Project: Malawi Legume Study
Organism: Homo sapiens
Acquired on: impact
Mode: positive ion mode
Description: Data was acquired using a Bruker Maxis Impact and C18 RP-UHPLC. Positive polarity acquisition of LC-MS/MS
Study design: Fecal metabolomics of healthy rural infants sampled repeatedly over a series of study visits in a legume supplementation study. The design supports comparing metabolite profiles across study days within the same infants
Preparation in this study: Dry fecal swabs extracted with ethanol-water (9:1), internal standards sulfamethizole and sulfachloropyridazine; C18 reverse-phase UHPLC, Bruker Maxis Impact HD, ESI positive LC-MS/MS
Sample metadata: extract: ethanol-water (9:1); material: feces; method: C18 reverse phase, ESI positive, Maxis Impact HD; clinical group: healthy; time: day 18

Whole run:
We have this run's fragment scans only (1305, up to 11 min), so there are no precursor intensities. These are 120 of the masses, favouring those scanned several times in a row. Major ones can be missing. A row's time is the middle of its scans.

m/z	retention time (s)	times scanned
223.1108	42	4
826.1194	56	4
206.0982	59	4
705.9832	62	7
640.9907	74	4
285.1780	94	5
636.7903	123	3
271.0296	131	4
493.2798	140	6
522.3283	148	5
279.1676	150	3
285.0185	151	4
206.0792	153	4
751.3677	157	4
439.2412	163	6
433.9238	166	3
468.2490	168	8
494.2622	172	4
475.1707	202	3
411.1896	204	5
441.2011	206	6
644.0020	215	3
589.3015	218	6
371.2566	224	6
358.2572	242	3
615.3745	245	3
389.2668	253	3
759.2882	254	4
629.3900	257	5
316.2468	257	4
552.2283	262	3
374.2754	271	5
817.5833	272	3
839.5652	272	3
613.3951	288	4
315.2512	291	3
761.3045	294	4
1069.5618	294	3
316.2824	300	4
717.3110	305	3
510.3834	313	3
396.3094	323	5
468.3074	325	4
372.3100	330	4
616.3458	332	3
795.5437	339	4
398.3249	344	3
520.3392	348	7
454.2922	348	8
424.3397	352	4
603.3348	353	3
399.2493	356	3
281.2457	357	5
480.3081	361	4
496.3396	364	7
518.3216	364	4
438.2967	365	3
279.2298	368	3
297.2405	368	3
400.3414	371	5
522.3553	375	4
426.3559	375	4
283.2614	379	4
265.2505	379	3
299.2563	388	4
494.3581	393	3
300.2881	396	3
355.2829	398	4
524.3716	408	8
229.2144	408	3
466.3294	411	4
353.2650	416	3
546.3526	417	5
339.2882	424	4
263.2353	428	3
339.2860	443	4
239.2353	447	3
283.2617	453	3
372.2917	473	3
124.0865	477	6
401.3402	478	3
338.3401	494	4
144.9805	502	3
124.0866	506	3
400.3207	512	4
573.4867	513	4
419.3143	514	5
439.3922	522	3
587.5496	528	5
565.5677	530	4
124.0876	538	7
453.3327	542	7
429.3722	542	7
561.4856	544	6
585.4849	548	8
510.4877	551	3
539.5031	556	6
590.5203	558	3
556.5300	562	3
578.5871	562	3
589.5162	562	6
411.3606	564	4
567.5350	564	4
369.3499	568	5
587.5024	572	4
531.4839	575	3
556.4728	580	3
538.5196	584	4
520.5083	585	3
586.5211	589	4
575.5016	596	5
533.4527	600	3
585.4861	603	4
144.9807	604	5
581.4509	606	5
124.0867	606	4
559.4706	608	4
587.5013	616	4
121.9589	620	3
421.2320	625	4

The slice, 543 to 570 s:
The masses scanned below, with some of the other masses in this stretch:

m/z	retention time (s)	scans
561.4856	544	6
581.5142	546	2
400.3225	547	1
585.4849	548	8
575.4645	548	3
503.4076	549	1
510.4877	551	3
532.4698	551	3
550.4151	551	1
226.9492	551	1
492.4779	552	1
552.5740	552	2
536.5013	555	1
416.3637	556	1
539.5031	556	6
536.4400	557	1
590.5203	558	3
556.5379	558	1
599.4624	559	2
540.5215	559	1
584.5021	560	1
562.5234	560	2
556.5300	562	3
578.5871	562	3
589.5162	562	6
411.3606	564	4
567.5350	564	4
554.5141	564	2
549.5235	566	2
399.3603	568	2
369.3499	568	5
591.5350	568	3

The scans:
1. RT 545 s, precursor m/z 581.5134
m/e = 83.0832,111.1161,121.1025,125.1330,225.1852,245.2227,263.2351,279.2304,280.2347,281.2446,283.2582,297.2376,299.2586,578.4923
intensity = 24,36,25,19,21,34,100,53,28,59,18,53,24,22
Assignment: Best ion formula, uncertain: C36H69O5+.

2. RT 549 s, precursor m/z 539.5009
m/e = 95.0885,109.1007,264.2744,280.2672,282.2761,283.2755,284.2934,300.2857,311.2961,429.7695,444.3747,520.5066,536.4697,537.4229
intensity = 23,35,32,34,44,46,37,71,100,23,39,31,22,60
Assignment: Best ion formula, uncertain: C34H67O4+. This scan alone may not settle the call. Much of the strong signal is not assigned to this ion.

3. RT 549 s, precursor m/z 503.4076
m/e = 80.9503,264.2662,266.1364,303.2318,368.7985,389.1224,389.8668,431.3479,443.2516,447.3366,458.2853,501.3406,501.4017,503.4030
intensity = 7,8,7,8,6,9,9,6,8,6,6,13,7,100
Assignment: Composition C30H56NaO4+; not identified further. Another ion of the same compound would help confirm this.

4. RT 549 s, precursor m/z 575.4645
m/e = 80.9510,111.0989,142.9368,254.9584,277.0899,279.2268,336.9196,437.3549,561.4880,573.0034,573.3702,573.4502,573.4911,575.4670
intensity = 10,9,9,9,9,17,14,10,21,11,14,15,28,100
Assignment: Best ion formula, uncertain: C36H63O5+. This scan alone may not settle the call.

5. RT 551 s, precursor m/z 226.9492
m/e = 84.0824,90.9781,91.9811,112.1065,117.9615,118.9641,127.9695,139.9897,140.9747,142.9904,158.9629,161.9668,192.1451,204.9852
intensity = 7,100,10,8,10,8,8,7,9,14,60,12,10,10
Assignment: Likely salt cluster ion. Estimated probability 0.80.

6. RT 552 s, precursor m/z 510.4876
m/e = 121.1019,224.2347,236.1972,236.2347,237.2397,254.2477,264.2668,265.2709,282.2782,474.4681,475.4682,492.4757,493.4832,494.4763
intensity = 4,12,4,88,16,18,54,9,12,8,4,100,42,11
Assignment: Fragments are those of a ceramide. Mass fits Cer 32:1;O2, C32H63NO3, as [M+H]+. Only the total of carbons and double bonds is known.
Peaks: m/z 254.2477 C16H32NO+; m/z 264.2668 C18H34N+; m/z 282.2782 C18H36NO+; m/z 474.4681 C32H60NO+ loss of 2 H2O; m/z 492.4757 C32H62NO2+ loss of H2O

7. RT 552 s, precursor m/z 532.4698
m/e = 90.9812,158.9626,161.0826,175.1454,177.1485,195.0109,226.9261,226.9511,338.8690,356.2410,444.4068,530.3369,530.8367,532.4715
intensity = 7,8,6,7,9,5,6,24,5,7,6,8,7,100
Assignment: Appears at about the same time as scan 6, and the two masses fit one molecule, C32H63NO3, as [M+H]+ there and [M+Na]+ here. That would make the ion C32H63NNaO3+.

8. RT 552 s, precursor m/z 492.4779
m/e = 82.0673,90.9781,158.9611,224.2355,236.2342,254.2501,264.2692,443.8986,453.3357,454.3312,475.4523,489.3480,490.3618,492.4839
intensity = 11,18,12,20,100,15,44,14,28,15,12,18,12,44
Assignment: Comes out with scan 6, and together they fit one molecule, C32H63NO3, as [M+H]+ there and [M+H-H2O]+ here. So this ion is probably C32H62NO2+.

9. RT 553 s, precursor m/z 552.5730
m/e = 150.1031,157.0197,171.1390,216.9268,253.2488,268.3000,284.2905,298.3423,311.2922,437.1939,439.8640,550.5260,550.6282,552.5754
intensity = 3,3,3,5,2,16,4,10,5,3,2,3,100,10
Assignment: Composition C36H74NO2+; not identified further. This scan alone may not settle the call. Much of the strong signal is not assigned to this ion.

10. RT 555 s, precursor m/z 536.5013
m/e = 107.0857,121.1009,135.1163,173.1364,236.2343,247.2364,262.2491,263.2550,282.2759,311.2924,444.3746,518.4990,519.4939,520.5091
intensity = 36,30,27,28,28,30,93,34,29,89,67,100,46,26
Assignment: Composition C34H66NO3+; not identified further. This scan alone may not settle the call. Much of the strong signal is not assigned to this ion.

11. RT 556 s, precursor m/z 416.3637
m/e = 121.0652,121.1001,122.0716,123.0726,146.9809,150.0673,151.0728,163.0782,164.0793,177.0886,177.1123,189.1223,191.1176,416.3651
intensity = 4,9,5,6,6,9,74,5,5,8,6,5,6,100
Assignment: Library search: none. Candidate ion formulas, none certain: C26H46N3O+, score 0.20. Low-mass fragments fit 121.0652 C8H9O+.

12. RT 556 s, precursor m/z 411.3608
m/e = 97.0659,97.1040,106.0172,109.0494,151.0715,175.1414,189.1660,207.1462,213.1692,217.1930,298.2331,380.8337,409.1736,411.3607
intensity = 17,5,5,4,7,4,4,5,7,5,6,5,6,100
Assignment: Best ion formula, uncertain: C29H47O+. This scan alone may not settle the call.

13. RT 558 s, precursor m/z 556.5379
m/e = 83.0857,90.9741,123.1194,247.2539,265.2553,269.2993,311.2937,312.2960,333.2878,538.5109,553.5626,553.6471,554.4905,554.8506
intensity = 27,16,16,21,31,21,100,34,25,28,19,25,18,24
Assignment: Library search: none. No confident formula. Low-mass fragments fit 83.0857 C6H11+.

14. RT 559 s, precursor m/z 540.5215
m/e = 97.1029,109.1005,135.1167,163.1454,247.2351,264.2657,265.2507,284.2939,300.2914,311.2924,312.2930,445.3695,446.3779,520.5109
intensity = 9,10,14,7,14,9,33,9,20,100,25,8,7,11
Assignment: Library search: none. No confident formula. Mass differences fit HF to 520.5109. Low-mass fragments fit 135.1167 C10H15+, 109.1005 C8H13+.

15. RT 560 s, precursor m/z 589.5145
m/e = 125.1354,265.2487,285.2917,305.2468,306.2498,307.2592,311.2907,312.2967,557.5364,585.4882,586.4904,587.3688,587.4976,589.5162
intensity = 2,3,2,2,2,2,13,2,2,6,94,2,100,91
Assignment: Best ion formula, uncertain: C36H70NaO4+. This scan alone may not settle the call.

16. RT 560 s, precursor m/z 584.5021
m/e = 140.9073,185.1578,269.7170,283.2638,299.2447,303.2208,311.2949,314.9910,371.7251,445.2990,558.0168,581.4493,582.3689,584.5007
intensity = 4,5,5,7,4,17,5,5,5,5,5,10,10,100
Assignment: Composition C36H67NNaO3+; not identified further. Another ion of the same compound would help confirm this.

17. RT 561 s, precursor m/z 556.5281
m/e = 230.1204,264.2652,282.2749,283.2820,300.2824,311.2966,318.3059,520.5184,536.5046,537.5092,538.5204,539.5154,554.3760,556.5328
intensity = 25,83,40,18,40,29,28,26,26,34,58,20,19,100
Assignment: Best ion formula, uncertain: C34H70NO4+. Much of the strong signal is not assigned to this ion.

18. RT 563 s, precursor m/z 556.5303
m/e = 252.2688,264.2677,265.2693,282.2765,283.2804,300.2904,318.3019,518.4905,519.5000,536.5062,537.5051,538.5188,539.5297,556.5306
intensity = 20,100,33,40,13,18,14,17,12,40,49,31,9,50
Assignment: Likely the lipid Cer 34:0;O3 (C34H69NO4, [M+H]+). Estimated probability 0.70.
Peaks: m/z 252.2688 C17H34N+; m/z 264.2677 C18H34N+; m/z 282.2765 C18H36NO+; m/z 300.2904 C18H38NO2+; m/z 318.3019 C18H40NO3+; m/z 538.5188 C34H68NO3+ loss of H2O; m/z 556.5306 precursor

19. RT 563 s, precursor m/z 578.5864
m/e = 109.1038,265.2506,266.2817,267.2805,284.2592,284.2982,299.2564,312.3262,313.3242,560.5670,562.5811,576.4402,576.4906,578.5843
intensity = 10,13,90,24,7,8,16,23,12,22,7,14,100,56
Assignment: Best ion formula, uncertain: C38H76NO2+.

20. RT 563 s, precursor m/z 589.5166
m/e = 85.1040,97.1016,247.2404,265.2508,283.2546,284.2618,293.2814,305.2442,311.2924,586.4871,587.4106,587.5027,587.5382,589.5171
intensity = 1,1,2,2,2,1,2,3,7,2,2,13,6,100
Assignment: Best ion formula, uncertain: C36H70NaO4+. This scan alone may not settle the call.

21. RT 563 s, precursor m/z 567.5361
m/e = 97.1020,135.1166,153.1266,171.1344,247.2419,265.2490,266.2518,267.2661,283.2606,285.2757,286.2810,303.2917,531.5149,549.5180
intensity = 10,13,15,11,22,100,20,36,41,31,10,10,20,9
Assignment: Composition C36H71O4+; not identified further. This scan alone may not settle the call. Much of the strong signal is not assigned to this ion.

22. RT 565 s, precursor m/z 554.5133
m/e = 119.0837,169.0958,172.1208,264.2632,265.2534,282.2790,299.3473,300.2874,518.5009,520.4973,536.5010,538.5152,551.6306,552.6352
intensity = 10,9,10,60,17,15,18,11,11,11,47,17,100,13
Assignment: Composition C34H68NO4+; not identified further. Much of the strong signal is not assigned to this ion.

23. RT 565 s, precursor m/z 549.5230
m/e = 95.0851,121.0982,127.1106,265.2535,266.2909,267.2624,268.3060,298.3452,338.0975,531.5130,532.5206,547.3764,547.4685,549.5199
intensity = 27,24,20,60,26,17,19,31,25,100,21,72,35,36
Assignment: Best ion formula, uncertain: C36H69O3+. Another ion of the same compound would help confirm this.

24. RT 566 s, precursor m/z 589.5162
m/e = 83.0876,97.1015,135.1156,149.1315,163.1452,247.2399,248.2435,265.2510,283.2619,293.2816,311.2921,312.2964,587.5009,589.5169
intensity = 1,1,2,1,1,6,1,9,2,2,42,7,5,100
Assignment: C36H70NaO4+; most likely C36H70O4 as [M+Na]+. No structure assigned. Estimated probability 0.73. Class: Fatty Acyls.
Peaks: m/z 135.1156 C10H15+; m/z 283.2619 C18H35O2+; m/z 311.2921 C20H39O2+; m/z 589.5169 precursor

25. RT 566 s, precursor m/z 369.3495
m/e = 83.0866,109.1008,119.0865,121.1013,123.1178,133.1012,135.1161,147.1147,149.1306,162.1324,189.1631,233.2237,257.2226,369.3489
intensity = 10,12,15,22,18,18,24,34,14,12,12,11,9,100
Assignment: Best ion formula, uncertain: C27H45+. This scan alone may not settle the call.

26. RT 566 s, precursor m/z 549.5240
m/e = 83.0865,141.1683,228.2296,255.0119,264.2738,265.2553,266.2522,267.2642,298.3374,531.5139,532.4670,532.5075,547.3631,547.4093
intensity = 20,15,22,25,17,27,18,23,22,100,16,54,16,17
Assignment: Composition C36H69O3+; not identified further. Another ion of the same compound would help confirm this. Much of the strong signal is not assigned to this ion.

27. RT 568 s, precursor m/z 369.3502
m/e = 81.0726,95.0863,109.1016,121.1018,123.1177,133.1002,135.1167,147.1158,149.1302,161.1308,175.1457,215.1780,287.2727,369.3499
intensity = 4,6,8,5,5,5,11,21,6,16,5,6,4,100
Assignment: [M+H-H2O]+ of C27H46O; best candidate, uncertain: Cholesterol, CC(C)CCCC(C)C1CCC2C3CC=C4CC(O)CCC4(C)C3CCC12C. Estimated probability 0.60. Class: Steroids and steroid derivatives.
Peaks: m/z 95.0863 C7H11+; m/z 109.1016 C8H13+; m/z 121.1018 C9H13+; m/z 123.1177 C9H15+; m/z 133.1002 C10H13+; m/z 135.1167 C10H15+; m/z 147.1158 C11H15+; m/z 161.1308 C12H17+; m/z 215.1780 C16H23+ loss of C11H22; m/z 287.2727 C21H35+ loss of C6H10; m/z 369.3499 precursor
Chance of each structure for C27H46O [M+H-H2O]+: Cholesterol, CC(C)CCCC(C)C1CCC2C3CC=C4CC(O)CCC4(C)C3CCC12C: 0.60; other: 0.40

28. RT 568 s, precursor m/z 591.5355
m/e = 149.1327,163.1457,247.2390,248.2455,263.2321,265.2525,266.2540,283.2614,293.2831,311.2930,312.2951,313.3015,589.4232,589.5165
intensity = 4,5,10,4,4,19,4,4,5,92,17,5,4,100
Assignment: Composition C38H71O4+; not identified further.

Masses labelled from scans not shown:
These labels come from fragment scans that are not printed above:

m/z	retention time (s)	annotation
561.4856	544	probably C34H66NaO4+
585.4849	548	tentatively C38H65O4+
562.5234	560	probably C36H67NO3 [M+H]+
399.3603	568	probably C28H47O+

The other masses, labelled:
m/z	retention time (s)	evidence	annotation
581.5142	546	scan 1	tentatively C36H69O5+
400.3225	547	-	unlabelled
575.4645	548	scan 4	tentatively C36H63O5+
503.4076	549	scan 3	probably C30H56NaO4+
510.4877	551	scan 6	Cer 32:1;O2, C32H63NO3 [M+H]+
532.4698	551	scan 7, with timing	probably [M+Na]+ of the molecule that gives 510.4877 (Cer 32:1;O2)
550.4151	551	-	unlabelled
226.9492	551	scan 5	probably a salt cluster ion
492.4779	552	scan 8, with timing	probably [M+H-H2O]+ of the molecule that gives 510.4877 (Cer 32:1;O2)
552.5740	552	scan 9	probably C36H74NO2+ (the spectrum may be mixed)
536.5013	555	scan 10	probably C34H66NO3+ (the spectrum may be mixed)
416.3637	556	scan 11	unlabelled
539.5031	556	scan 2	tentatively C34H67O4+ (the spectrum may be mixed)
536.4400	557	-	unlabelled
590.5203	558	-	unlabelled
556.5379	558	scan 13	unlabelled
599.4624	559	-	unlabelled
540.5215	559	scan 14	unlabelled
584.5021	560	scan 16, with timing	probably [M+Na]+ of the molecule that gives 562.5234 (C36H67NO3)
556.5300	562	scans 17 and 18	likely Cer 34:0;O3, C34H69NO4 [M+H]+
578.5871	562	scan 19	tentatively C38H76NO2+
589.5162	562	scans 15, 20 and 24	probably C36H70O4 [M+Na]+
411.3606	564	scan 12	tentatively C29H47O+
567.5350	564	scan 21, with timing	probably [M+H]+ of the molecule that gives 589.5162 (C36H70O4)
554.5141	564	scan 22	probably C34H68NO4+ (the spectrum may be mixed)
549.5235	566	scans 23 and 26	tentatively C36H69O3+
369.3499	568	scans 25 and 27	tentatively Cholesterol, C27H46O [M+H-H2O]+
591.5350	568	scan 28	probably C38H71O4+

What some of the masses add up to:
- At 551 s, 3 masses probably come from one molecule, Cer 32:1;O2 (C32H63NO3): 510.4877 [M+H]+, 532.4698 [M+Na]+ and 492.4779 [M+H-H2O]+.
- At 560 s, 2 masses probably come from one molecule, C36H67NO3: 562.5234 [M+H]+ and 584.5021 [M+Na]+.
- At 562 s, 2 masses probably come from one molecule, C36H70O4: 589.5162 [M+Na]+ and 567.5350 [M+H]+.